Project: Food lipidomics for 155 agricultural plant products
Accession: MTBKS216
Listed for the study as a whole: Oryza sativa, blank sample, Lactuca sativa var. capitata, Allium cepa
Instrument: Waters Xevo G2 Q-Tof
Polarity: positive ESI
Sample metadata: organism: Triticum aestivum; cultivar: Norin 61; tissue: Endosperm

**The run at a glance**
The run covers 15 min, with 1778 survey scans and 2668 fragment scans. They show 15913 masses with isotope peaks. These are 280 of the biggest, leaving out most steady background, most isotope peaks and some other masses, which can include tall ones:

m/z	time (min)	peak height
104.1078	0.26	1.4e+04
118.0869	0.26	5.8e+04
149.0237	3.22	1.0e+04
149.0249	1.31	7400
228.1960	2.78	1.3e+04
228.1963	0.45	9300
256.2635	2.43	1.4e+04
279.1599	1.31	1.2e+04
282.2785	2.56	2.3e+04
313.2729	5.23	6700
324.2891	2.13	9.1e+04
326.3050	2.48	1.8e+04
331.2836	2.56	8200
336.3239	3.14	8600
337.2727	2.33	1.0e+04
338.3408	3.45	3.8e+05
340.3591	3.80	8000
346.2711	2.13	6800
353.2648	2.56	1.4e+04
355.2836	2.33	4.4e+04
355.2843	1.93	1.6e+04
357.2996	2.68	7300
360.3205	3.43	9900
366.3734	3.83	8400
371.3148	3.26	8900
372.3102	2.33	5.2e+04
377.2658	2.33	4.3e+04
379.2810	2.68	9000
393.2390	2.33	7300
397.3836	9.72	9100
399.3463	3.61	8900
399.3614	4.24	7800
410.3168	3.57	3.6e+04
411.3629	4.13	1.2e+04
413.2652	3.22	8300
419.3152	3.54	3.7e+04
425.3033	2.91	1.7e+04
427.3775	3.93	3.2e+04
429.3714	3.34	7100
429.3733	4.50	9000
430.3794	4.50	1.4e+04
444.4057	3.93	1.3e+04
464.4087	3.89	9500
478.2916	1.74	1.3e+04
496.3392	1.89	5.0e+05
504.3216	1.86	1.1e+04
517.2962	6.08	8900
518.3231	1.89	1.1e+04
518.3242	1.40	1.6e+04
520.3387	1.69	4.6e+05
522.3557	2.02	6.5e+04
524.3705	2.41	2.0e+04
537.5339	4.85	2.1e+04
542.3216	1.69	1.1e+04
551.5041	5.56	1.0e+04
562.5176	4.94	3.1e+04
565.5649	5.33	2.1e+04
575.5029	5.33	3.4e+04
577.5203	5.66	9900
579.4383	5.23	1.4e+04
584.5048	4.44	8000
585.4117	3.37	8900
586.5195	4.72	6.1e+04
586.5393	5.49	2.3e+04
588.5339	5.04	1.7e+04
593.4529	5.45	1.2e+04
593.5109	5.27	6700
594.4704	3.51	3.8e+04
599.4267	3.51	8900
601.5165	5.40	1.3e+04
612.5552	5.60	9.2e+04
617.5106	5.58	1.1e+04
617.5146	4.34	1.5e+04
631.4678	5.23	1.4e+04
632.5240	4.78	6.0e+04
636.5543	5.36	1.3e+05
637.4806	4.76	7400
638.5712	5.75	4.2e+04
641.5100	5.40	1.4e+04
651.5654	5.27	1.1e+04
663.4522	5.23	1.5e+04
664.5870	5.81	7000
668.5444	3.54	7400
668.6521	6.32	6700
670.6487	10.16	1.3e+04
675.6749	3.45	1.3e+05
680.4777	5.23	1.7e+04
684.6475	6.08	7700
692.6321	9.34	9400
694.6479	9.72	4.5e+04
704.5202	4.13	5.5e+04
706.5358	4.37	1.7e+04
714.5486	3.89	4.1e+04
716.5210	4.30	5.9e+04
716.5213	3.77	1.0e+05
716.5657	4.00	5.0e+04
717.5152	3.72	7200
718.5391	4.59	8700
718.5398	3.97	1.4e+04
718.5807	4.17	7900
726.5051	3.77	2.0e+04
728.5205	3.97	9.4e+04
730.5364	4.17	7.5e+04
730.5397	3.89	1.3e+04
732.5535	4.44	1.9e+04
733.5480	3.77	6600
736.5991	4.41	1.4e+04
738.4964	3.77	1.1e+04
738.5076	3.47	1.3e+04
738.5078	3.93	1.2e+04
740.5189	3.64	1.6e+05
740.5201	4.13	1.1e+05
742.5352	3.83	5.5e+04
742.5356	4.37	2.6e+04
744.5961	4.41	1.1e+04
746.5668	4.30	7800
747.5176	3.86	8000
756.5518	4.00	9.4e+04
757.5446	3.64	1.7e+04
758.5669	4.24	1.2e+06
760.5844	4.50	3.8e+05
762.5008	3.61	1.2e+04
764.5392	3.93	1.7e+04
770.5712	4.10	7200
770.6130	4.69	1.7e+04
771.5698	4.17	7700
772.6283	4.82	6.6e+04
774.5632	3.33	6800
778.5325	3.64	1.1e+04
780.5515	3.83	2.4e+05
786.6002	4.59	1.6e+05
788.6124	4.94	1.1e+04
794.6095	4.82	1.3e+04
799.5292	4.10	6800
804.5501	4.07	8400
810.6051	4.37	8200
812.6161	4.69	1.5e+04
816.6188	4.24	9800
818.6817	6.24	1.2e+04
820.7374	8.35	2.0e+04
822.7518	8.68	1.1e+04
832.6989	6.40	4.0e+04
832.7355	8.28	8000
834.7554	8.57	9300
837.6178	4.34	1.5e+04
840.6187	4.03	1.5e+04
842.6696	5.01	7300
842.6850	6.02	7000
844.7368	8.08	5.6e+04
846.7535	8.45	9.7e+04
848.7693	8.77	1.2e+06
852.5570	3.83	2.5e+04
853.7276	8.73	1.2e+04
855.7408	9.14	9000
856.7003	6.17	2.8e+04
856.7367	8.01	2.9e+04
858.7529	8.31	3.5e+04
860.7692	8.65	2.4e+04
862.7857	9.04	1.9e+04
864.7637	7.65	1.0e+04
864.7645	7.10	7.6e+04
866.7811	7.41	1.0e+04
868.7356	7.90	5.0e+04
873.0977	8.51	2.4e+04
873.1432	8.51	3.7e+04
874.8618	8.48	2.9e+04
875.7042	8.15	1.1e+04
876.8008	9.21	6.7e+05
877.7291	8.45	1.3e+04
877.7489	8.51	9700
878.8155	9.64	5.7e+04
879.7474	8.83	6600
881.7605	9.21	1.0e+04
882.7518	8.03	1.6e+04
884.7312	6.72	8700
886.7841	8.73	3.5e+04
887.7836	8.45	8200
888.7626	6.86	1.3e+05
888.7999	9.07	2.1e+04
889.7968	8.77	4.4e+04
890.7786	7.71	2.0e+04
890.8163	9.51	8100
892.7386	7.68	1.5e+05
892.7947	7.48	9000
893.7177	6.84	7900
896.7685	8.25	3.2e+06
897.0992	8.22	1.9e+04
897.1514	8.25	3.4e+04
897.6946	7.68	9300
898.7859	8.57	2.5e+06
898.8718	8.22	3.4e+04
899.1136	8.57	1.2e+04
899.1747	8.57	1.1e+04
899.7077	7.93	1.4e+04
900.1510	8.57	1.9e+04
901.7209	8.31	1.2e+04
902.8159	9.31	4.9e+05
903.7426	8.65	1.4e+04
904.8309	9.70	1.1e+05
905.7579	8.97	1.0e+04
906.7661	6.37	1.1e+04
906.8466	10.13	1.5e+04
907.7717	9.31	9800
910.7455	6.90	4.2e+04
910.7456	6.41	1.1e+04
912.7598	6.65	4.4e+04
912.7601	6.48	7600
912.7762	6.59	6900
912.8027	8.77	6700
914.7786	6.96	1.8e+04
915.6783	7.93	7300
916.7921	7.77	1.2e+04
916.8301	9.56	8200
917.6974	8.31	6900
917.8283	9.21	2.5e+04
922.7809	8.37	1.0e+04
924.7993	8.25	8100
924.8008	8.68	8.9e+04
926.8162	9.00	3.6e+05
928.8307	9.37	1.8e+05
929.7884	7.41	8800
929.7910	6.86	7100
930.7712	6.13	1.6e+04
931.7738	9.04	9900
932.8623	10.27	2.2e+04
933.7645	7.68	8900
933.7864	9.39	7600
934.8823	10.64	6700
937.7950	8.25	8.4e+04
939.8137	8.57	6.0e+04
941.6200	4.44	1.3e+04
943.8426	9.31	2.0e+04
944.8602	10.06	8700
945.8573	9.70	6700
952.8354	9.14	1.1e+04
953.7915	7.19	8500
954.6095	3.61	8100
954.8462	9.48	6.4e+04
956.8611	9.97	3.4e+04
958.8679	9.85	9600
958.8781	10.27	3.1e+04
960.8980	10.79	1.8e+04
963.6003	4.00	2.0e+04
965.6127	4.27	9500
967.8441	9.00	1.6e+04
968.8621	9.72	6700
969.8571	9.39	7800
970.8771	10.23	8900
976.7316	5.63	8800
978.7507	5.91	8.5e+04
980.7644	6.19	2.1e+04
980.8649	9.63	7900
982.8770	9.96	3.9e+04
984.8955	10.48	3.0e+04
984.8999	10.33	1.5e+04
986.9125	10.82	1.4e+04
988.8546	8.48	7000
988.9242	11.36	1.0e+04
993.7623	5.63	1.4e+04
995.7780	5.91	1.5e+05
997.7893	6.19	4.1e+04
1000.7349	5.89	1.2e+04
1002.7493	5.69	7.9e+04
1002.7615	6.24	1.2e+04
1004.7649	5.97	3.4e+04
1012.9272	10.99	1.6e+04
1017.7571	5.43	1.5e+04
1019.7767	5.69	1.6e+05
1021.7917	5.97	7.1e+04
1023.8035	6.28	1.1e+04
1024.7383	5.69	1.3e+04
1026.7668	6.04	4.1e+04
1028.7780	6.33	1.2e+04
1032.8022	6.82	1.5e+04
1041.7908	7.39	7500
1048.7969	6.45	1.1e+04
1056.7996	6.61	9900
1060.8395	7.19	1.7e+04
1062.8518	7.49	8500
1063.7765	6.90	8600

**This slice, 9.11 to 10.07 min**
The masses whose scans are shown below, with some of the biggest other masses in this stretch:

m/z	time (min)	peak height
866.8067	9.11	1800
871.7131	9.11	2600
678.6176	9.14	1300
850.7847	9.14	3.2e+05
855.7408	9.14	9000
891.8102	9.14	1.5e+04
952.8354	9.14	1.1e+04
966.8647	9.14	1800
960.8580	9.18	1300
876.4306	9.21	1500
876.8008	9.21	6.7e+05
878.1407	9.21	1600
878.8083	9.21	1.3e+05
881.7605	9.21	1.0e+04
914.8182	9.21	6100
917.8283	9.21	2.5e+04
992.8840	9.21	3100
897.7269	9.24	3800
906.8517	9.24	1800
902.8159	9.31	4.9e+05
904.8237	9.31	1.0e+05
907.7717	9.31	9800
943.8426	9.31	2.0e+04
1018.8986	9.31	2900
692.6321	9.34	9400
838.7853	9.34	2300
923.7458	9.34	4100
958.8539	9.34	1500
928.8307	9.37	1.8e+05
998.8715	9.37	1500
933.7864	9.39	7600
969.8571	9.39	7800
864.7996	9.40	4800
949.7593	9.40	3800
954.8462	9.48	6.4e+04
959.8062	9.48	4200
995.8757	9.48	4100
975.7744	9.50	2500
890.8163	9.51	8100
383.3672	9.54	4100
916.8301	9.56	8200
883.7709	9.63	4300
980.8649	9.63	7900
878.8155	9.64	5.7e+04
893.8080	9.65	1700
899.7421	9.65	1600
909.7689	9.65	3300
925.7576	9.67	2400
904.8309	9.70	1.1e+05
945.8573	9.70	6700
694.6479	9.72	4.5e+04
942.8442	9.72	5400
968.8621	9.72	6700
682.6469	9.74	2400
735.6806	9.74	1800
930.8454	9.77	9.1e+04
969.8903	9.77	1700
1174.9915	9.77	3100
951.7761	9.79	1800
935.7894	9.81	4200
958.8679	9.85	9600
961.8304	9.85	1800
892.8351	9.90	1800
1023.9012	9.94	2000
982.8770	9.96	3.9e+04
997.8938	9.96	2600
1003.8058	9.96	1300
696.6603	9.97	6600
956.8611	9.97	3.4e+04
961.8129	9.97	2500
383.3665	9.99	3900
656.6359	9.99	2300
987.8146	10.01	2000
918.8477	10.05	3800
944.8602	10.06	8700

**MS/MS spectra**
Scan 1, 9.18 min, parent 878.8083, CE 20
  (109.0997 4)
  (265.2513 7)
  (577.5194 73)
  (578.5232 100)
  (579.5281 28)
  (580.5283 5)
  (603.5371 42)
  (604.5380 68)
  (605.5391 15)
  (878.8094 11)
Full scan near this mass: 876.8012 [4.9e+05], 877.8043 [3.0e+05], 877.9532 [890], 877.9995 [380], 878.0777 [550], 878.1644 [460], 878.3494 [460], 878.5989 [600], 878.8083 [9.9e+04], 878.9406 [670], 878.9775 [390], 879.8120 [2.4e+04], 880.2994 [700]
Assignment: Ion formula probably C55H106NO6+.

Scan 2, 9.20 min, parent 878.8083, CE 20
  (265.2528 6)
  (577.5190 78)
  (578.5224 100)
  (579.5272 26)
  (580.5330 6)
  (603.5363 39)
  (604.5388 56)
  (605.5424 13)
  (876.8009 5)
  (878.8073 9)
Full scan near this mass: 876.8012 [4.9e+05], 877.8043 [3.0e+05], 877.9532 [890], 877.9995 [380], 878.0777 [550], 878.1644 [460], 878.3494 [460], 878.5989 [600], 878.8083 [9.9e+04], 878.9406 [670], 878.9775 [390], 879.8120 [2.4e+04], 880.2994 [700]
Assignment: The ion is C55H106NO6+. Likely class: Glycerolipids. The selected precursor is its M+2 isotope peak.

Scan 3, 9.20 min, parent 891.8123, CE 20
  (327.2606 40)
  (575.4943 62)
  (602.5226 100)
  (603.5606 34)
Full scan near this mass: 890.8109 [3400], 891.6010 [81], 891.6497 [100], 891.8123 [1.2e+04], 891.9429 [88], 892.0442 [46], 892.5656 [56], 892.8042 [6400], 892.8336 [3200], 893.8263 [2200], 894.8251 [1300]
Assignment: Ion formula probably C55H107N2O6+. This ion alone may not settle the call.
Annotated peaks:
- 575.4943 C36H65NO4+•
- 603.5606 C39H73NO3+•

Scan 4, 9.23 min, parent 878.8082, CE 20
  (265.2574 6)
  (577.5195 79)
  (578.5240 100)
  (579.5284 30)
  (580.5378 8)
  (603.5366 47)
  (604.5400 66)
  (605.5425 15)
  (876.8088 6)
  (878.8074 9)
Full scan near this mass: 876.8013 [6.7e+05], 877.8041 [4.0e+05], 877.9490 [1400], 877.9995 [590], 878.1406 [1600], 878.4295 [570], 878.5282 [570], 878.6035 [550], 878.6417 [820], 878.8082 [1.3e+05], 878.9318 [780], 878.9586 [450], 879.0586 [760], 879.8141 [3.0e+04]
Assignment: Ion formula probably C55H106NO6+.

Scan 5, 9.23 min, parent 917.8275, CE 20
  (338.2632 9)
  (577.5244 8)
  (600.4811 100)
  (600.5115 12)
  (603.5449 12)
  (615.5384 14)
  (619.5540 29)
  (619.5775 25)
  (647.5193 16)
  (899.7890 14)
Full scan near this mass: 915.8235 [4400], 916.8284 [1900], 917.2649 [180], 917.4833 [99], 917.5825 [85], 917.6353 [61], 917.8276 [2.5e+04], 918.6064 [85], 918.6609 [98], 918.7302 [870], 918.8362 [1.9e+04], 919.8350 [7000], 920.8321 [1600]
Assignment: The ion is C57H109N2O6+. This ion alone may not settle the call.

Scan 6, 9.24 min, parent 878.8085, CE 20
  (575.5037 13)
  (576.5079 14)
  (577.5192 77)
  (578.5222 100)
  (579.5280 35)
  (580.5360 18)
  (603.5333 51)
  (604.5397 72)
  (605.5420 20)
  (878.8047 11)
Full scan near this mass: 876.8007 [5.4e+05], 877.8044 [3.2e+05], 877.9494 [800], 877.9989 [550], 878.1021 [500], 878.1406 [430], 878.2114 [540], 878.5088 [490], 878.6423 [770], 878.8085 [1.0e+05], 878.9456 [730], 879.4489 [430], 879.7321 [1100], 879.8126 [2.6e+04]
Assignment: The ion is C55H106NO6+. Likely class: Glycerolipids. The selected precursor is its M+2 isotope peak.

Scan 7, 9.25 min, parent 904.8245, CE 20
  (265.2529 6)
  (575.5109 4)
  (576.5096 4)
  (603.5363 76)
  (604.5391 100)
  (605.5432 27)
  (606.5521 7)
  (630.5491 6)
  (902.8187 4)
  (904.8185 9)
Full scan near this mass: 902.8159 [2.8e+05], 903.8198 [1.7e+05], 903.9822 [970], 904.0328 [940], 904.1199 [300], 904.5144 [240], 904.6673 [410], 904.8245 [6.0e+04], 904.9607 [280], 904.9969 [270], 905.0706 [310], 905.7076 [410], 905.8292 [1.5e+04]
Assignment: Ion formula probably C57H108NO6+.

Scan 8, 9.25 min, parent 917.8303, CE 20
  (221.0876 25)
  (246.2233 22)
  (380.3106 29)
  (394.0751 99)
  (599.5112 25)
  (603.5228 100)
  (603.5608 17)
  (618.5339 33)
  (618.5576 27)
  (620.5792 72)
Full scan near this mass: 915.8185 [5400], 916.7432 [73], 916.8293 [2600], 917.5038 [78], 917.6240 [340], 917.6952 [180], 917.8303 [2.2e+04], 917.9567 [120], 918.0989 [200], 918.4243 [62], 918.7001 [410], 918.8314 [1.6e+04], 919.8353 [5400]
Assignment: The ion is C57H109N2O6+. This ion alone may not settle the call.

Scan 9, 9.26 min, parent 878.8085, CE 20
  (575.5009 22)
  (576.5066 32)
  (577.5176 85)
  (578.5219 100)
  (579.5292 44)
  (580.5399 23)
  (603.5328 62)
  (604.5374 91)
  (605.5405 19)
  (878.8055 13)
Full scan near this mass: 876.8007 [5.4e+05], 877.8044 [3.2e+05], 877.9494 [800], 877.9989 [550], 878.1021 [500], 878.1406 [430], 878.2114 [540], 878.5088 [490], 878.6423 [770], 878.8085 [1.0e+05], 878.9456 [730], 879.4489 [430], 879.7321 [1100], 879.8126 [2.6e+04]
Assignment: The ion is C55H106NO6+. The selected precursor is its M+2 isotope peak.

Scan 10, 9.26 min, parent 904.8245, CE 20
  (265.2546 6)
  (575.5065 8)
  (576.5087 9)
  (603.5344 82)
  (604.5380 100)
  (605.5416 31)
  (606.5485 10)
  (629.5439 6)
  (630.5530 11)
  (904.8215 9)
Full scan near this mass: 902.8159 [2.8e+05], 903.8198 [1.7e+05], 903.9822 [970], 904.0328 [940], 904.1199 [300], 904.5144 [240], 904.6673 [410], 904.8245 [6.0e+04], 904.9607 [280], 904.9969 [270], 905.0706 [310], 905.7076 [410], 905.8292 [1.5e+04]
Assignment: The ion is C57H108NO6+. The selected precursor is its M+2 isotope peak.

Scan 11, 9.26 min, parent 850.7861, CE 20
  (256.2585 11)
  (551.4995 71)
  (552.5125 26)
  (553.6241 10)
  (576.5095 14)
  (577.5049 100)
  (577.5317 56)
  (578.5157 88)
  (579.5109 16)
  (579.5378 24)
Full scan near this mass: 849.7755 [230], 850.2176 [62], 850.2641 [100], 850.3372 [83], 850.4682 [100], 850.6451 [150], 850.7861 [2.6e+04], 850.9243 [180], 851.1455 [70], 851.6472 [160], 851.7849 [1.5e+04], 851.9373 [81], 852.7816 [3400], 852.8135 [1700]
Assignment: Ion formula probably C53H104NO6+. Likely class: Glycerolipids.
Annotated peaks:
- 576.5095 C37H68O4+•
- 577.5049 C36H67NO4+•
- 578.5157 C36H68NO4+
- 579.5378 C37H71O4+

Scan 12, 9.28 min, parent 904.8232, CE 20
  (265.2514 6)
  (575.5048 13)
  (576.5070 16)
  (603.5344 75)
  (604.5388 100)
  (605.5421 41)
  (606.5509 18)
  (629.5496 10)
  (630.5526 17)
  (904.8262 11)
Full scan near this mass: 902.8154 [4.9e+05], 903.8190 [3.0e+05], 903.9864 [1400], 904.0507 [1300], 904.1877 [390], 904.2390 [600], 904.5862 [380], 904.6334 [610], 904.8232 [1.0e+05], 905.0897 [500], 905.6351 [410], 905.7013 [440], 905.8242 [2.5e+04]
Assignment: The ion is C57H108NO6+. The selected precursor is its M+2 isotope peak.

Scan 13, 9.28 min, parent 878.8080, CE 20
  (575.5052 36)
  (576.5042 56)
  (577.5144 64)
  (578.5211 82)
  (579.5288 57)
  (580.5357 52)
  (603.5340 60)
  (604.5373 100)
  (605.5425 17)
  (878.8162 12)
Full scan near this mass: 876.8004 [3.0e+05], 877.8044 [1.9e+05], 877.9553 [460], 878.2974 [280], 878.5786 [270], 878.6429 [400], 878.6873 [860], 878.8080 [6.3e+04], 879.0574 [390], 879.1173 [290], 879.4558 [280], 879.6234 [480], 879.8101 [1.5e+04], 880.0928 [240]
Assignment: The ion is C55H106NO6+. The selected precursor is its M+2 isotope peak.

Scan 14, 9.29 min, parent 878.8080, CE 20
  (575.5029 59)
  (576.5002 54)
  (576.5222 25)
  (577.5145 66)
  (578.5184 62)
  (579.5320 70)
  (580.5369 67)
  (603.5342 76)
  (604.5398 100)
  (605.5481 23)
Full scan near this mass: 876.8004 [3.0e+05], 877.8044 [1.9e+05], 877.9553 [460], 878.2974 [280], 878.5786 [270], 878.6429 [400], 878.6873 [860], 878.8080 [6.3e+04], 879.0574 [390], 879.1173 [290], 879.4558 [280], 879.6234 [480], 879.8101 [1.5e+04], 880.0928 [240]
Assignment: The ion is C55H106NO6+. The selected precursor is its M+2 isotope peak.

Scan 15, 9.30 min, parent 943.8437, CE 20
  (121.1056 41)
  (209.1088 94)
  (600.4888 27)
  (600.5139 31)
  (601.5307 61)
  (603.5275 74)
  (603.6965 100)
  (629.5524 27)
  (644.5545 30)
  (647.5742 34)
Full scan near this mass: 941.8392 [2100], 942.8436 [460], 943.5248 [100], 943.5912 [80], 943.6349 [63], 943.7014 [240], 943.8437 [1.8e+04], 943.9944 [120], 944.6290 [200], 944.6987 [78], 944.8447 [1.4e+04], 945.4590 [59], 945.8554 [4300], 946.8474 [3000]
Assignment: The ion is C59H111N2O6+. This ion alone may not settle the call.
Annotated peaks:
- 209.1088 C14H13N2+
- 600.4888 C37H64N2O4+•
- 600.5139 C39H68O4+•
- 601.5307 C38H69N2O3+
- 603.5275 C34H71N2O6+
- 629.5524 C41H73O4+
- 647.5742 C40H75N2O4+

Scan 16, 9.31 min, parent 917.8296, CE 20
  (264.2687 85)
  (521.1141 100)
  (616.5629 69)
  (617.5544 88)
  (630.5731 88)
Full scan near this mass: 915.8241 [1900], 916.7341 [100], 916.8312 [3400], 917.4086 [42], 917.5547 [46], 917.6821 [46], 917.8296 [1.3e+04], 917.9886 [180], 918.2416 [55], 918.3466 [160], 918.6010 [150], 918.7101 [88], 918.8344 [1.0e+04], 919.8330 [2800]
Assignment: The ion is C57H109N2O6+. This ion alone may not settle the call.
Annotated peaks:
- 264.2687 C18H34N+
- 617.5544 C40H73O4+
- 630.5731 C40H74N2O3+•

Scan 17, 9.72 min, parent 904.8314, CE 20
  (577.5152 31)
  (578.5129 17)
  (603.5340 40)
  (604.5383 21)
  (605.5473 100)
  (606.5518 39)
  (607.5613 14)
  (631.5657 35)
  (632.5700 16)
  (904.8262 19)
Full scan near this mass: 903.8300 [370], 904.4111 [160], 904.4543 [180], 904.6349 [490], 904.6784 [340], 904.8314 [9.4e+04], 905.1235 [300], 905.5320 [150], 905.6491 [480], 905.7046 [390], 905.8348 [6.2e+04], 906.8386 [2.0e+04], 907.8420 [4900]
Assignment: Lipid: TG 54:2 (C57H106O6, [M+NH4]+). Only the total of carbons and double bonds is known.
Annotated peaks:
- 577.5152 C37H69O4+
- 578.5129 C36H68NO4+
- 603.5340 C39H71O4+
- 604.5383 C39H72O4+•
- 605.5473 C39H73O4+
- 631.5657 C41H75O4+
- 904.8262 precursor

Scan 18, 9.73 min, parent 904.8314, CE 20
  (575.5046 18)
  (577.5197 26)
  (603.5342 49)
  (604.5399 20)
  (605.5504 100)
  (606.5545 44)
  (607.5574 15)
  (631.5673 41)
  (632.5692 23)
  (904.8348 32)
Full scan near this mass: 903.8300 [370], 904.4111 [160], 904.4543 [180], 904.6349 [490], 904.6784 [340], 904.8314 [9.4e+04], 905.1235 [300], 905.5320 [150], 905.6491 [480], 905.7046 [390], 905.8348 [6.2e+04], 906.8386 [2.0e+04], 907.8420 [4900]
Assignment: [M+NH4]+ of TG 54:2, C57H106O6 (rule-based lipid annotation).
Annotated peaks:
- 575.5046 C37H67O4+
- 577.5197 C37H69O4+
- 603.5342 C39H71O4+
- 605.5504 C39H73O4+
- 631.5673 C41H75O4+
- 904.8348 precursor

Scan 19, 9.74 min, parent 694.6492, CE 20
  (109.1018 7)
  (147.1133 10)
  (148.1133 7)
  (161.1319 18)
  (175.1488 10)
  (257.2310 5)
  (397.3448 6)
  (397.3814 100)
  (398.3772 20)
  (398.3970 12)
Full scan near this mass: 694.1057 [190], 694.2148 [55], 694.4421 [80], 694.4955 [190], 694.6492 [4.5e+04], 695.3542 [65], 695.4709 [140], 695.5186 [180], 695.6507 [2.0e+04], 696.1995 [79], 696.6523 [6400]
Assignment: The ion is C47H84NO2+. Likely class: Steroids and steroid derivatives.
Annotated peaks:
- 109.1018 C8H13+
- 161.1319 C12H17+
- 175.1488 C13H19+
- 397.3448 C28H45O+
- 397.3814 C29H49+
- 398.3772 C28H48N+
- 398.3970 C25H52NO2+

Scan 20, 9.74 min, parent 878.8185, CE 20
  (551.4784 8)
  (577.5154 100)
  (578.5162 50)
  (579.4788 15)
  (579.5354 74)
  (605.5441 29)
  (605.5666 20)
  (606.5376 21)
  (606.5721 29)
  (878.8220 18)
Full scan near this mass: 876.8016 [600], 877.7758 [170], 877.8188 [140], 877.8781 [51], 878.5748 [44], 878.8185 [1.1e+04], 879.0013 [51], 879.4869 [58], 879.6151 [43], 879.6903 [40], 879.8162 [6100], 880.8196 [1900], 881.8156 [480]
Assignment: The ion is C55H108NO6+. Likely class: Glycerolipids.
Annotated peaks:
- 577.5154 C37H69O4+
- 578.5162 C36H68NO4+
- 579.5354 C37H71O4+
- 878.8220 precursor

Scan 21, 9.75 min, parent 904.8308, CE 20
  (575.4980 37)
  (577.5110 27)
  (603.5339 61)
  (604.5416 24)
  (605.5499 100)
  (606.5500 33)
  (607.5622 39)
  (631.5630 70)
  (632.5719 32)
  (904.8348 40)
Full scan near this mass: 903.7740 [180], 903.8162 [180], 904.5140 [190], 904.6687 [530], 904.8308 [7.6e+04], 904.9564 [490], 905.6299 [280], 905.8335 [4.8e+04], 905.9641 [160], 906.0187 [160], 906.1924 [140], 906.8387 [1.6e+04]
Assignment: Level 3: TG 54:2 | C57H106O6 | [M+NH4]+. Only the total of carbons and double bonds is known.
Annotated peaks:
- 603.5339 C39H71O4+
- 604.5416 C39H72O4+•
- 605.5499 C39H73O4+
- 607.5622 C39H75O4+
- 631.5630 C41H75O4+
- 632.5719 C41H76O4+•
- 904.8348 precursor

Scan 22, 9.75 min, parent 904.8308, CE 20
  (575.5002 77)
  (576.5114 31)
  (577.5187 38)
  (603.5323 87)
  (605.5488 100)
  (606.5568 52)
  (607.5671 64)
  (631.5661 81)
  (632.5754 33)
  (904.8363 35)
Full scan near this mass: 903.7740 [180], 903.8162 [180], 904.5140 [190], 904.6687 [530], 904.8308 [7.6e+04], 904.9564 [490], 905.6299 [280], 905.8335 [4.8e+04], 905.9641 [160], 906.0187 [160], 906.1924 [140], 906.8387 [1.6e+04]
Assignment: Level 3: TG 54:2 | C57H106O6 | [M+NH4]+. Only the total of carbons and double bonds is known.
Annotated peaks:
- 575.5002 C37H67O4+
- 576.5114 C37H68O4+•
- 577.5187 C37H69O4+
- 603.5323 C39H71O4+
- 605.5488 C39H73O4+
- 607.5671 C39H75O4+
- 631.5661 C41H75O4+
- 632.5754 C41H76O4+•
- 904.8363 precursor

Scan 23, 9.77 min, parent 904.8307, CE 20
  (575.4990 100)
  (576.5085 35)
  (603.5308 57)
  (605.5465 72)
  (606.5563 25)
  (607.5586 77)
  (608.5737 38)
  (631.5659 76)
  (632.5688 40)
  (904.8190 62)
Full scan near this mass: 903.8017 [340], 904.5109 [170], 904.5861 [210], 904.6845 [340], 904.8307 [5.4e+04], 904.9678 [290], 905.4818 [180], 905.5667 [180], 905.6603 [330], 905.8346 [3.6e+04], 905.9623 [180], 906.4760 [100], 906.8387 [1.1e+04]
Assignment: [M+NH4]+ of TG 54:2, C57H106O6 (rule-based lipid annotation).
Annotated peaks:
- 576.5085 C37H68O4+•
- 603.5308 C39H71O4+
- 605.5465 C39H73O4+
- 631.5659 C41H75O4+

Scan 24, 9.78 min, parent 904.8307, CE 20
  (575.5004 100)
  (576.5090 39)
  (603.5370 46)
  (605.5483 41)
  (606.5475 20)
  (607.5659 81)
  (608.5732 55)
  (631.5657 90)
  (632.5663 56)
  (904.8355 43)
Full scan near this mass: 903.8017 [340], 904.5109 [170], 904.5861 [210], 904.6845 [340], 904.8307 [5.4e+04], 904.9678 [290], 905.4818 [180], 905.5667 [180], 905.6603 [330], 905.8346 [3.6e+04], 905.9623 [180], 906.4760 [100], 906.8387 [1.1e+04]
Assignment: The ion is C57H110NO6+. Likely class: Glycerolipids.
Annotated peaks:
- 575.5004 C37H67O4+
- 576.5090 C37H68O4+•
- 603.5370 C39H71O4+
- 605.5483 C39H73O4+
- 606.5475 C38H72NO4+
- 607.5659 C39H75O4+
- 631.5657 C41H75O4+
- 904.8355 precursor

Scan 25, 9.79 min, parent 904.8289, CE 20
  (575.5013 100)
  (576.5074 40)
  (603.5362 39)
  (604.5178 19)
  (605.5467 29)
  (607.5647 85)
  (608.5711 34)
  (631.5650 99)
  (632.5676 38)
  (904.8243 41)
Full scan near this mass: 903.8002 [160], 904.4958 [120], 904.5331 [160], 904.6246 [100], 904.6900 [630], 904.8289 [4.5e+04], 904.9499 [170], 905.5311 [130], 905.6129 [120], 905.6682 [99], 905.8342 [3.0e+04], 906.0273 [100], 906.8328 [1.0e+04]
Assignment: [M+NH4]+ of TG 54:2, C57H106O6 (rule-based lipid annotation).
Annotated peaks:
- 575.5013 C37H67O4+
- 603.5362 C39H71O4+
- 605.5467 C39H73O4+
- 607.5647 C39H75O4+
- 631.5650 C41H75O4+
- 904.8243 precursor

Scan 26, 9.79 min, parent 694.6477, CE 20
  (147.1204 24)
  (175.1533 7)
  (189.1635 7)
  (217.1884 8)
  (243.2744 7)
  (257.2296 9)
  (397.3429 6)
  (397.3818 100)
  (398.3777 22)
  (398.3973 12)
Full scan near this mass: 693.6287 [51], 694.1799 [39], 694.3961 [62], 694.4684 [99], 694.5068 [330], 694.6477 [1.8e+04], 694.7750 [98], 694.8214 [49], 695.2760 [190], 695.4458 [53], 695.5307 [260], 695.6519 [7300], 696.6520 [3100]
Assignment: The ion is C47H84NO2+.
Annotated peaks:
- 189.1635 C14H21+
- 397.3818 C29H49+
- 398.3777 C28H48N+
- 398.3973 C25H52NO2+

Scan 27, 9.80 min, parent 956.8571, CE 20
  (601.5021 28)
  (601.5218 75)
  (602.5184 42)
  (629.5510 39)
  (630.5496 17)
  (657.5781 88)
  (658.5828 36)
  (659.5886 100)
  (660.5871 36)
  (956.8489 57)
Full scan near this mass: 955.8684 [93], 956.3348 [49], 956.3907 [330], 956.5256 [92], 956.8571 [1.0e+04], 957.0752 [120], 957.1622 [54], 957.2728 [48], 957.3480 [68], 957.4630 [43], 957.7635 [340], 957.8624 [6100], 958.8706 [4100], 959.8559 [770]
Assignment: The ion is best explained as C61H114NO6+.
Annotated peaks:
- 601.5218 C39H69O4+
- 602.5184 C38H68NO4+
- 629.5510 C41H73O4+
- 630.5496 C40H72NO4+
- 657.5781 C43H77O4+
- 659.5886 C42H77NO4+•

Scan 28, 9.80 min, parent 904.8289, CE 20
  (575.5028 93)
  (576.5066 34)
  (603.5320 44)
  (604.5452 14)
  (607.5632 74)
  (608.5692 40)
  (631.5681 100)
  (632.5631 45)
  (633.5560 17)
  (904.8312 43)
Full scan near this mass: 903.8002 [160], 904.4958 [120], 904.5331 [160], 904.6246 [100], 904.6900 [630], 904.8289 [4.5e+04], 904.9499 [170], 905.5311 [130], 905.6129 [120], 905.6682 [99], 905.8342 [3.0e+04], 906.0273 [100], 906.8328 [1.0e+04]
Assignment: The ion is C57H110NO6+. Likely class: Glycerolipids.
Annotated peaks:
- 575.5028 C37H67O4+
- 603.5320 C39H71O4+
- 604.5452 C39H72O4+•
- 607.5632 C39H75O4+
- 631.5681 C41H75O4+
- 632.5631 C40H74NO4+
- 904.8312 precursor

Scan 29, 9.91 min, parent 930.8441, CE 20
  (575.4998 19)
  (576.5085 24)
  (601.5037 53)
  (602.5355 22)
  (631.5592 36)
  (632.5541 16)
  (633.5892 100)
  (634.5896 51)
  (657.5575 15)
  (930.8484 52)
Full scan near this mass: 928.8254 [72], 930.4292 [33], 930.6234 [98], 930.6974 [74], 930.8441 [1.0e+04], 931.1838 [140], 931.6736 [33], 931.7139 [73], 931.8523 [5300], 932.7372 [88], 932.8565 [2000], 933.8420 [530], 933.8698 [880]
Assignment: The ion is C59H112NO6+. Likely class: Glycerolipids.
Annotated peaks:
- 575.4998 C37H67O4+
- 576.5085 C37H68O4+•
- 601.5037 C38H67NO4+•
- 602.5355 C35H72NO6+
- 930.8484 precursor

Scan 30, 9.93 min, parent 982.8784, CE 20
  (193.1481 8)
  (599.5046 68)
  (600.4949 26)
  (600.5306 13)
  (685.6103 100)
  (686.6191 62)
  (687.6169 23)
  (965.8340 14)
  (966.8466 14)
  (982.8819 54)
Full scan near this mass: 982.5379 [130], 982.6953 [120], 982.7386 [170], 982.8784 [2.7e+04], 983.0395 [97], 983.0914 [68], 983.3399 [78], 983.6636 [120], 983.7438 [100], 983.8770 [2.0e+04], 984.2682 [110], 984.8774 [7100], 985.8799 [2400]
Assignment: The ion is C63H116NO6+. Likely class: Glycerolipids. A better scan would help confirm this.
Annotated peaks:
- 599.5046 C39H67O4+
- 600.4949 C38H66NO4+
- 685.6103 C45H81O4+
- 686.6191 C45H82O4+•
- 687.6169 C44H81NO4+•
- 966.8466 C62H112NO6+ loss of CH4
- 982.8819 precursor

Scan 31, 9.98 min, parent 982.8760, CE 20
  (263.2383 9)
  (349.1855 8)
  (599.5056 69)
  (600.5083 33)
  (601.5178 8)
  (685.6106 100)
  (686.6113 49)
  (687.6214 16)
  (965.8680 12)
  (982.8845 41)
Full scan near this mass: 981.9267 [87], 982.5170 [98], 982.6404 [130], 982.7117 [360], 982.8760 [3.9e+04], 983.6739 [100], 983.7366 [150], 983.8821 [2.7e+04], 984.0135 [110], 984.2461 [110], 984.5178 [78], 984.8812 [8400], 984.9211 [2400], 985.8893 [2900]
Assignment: The ion is C63H116NO6+. Likely class: Glycerolipids. A better scan would help confirm this.
Annotated peaks:
- 263.2383 C18H31O+
- 599.5056 C39H67O4+
- 601.5178 C39H69O4+
- 685.6106 C45H81O4+
- 982.8845 precursor

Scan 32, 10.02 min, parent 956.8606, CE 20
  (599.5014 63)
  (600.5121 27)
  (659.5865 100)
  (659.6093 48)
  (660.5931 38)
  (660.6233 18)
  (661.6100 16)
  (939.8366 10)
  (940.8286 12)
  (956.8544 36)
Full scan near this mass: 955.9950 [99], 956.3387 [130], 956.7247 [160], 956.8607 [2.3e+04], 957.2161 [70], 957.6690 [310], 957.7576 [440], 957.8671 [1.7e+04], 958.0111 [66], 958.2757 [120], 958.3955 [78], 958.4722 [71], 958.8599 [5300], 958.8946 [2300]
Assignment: The ion is C61H114NO6+. A better scan would help confirm this.
Annotated peaks:
- 599.5014 C39H67O4+
- 600.5121 C39H68O4+•
- 659.5865 C42H77NO4+•
- 660.5931 C42H78NO4+
- 661.6100 C43H81O4+
- 939.8366 C61H111O6+ loss of NH3
- 940.8286 C60H110NO6+ loss of CH4
- 956.8544 precursor

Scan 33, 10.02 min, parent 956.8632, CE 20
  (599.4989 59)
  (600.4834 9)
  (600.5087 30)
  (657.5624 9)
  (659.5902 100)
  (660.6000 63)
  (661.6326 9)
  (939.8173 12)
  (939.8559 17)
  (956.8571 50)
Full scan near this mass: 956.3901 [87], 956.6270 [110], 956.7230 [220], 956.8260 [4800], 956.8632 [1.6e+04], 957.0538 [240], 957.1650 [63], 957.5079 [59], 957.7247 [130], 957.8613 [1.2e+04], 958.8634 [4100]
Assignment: The ion is C61H114NO6+. A better scan would help confirm this.

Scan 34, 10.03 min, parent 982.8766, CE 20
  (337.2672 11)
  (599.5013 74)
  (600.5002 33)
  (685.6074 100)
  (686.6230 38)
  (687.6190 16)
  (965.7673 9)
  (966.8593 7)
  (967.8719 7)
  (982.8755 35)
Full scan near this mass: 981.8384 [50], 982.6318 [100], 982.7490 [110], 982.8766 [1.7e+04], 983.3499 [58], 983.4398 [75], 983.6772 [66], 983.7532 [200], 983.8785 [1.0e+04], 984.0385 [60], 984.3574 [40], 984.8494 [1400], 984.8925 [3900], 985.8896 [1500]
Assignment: The ion is C63H116NO6+. Likely class: Glycerolipids.
Annotated peaks:
- 599.5013 C39H67O4+
- 600.5002 C38H66NO4+
- 686.6230 C45H82O4+•
- 687.6190 C44H81NO4+•
- 982.8755 precursor

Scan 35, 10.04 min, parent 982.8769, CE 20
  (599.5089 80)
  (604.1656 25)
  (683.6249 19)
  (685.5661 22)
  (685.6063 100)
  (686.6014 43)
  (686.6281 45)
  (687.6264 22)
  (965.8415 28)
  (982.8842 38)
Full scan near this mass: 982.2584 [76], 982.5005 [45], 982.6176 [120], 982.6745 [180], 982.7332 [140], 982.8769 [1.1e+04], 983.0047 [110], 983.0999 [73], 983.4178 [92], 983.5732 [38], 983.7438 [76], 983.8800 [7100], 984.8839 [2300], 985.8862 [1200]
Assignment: The ion is C63H116NO6+. A better scan would help confirm this.

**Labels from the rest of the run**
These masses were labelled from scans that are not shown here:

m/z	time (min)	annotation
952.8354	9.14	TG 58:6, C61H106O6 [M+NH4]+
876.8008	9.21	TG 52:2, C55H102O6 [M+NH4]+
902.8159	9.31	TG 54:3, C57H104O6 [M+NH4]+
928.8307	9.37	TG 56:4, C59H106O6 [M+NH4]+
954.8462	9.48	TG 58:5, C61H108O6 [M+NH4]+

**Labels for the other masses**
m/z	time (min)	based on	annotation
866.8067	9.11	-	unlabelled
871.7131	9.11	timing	probably [M+K]+ of the molecule that gives 850.7847 (tentatively C53H100O6)
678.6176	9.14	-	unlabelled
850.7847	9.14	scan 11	tentatively C53H104NO6+, which with 855.7408 and 871.7131 fits [M+NH4]+ of C53H100O6
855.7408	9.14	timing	probably [M+Na]+ of the molecule that gives 850.7847 (tentatively C53H100O6)
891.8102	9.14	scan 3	tentatively C55H107N2O6+
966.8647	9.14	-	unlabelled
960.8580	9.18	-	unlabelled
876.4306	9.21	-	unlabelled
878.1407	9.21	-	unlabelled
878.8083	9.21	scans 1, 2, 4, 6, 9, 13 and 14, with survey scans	probably an isotope peak of 876.8008
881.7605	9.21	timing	probably [M+Na]+ of the molecule that gives 876.8008 (TG 52:2)
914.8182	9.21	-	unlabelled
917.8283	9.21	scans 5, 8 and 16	probably C57H109N2O6+
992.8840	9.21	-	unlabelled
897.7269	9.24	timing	probably [M+K]+ of the molecule that gives 876.8008 (TG 52:2)
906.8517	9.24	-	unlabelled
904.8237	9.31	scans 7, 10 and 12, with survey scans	probably an isotope peak of 902.8159
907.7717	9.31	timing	probably [M+Na]+ of the molecule that gives 902.8159 (TG 54:3)
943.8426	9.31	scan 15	probably C59H111N2O6+
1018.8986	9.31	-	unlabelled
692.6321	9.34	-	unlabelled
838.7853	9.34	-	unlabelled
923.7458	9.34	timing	probably [M+K]+ of the molecule that gives 902.8159 (TG 54:3)
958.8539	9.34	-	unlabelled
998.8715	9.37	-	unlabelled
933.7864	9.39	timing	probably [M+Na]+ of the molecule that gives 928.8307 (TG 56:4)
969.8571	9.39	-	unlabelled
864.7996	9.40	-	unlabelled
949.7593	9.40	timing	probably [M+K]+ of the molecule that gives 928.8307 (TG 56:4)
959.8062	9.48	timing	probably [M+Na]+ of the molecule that gives 954.8462 (TG 58:5)
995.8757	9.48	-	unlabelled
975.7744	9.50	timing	probably [M+K]+ of the molecule that gives 954.8462 (TG 58:5)
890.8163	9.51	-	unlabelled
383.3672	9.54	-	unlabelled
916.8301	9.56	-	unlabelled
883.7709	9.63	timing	probably [M+Na]+ of the molecule that gives 878.8155 (C55H104O6)
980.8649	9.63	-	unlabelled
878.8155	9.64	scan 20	C55H108NO6+, which with 883.7709 and 899.7421 fits [M+NH4]+ of C55H104O6
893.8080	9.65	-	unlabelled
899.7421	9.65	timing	probably [M+K]+ of the molecule that gives 878.8155 (C55H104O6)
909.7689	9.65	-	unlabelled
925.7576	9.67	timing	probably [M+K]+ of the molecule that gives 904.8309 (TG 54:2)
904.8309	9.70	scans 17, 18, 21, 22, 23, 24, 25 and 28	TG 54:2, C57H106O6 [M+NH4]+
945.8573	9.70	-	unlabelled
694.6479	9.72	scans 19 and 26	C47H84NO2+
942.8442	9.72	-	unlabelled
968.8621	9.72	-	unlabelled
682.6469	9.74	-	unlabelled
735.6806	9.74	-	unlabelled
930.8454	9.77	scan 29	C59H112NO6+
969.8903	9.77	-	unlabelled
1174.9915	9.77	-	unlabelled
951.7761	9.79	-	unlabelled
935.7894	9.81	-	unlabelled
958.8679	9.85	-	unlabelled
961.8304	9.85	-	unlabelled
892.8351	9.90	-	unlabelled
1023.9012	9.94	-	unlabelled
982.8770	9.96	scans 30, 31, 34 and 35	probably C63H116NO6+
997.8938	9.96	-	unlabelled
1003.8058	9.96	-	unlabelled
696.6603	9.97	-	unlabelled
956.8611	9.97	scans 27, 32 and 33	C61H114NO6+
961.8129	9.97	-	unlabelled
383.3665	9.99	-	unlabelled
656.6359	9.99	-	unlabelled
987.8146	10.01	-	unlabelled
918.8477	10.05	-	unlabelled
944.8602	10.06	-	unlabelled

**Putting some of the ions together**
- At 9.14 min, 3 masses probably come from one molecule, C53H100O6: 850.7847 [M+NH4]+, 855.7408 [M+Na]+ and 871.7131 [M+K]+.
- At 9.21 min, 3 masses probably come from one molecule, TG 52:2 (C55H102O6): 876.8008 [M+NH4]+, 881.7605 [M+Na]+ and 897.7269 [M+K]+.
- At 9.31 min, 3 masses probably come from one molecule, TG 54:3 (C57H104O6): 902.8159 [M+NH4]+, 907.7717 [M+Na]+ and 923.7458 [M+K]+.
- At 9.37 min, 3 masses probably come from one molecule, TG 56:4 (C59H106O6): 928.8307 [M+NH4]+, 933.7864 [M+Na]+ and 949.7593 [M+K]+.
- At 9.48 min, 3 masses probably come from one molecule, TG 58:5 (C61H108O6): 954.8462 [M+NH4]+, 959.8062 [M+Na]+ and 975.7744 [M+K]+.
- At 9.64 min, 3 masses probably come from one molecule, C55H104O6: 878.8155 [M+NH4]+, 883.7709 [M+Na]+ and 899.7421 [M+K]+.
- At 9.70 min, 2 masses probably come from one molecule, TG 54:2 (C57H106O6): 904.8309 [M+NH4]+ and 925.7576 [M+K]+.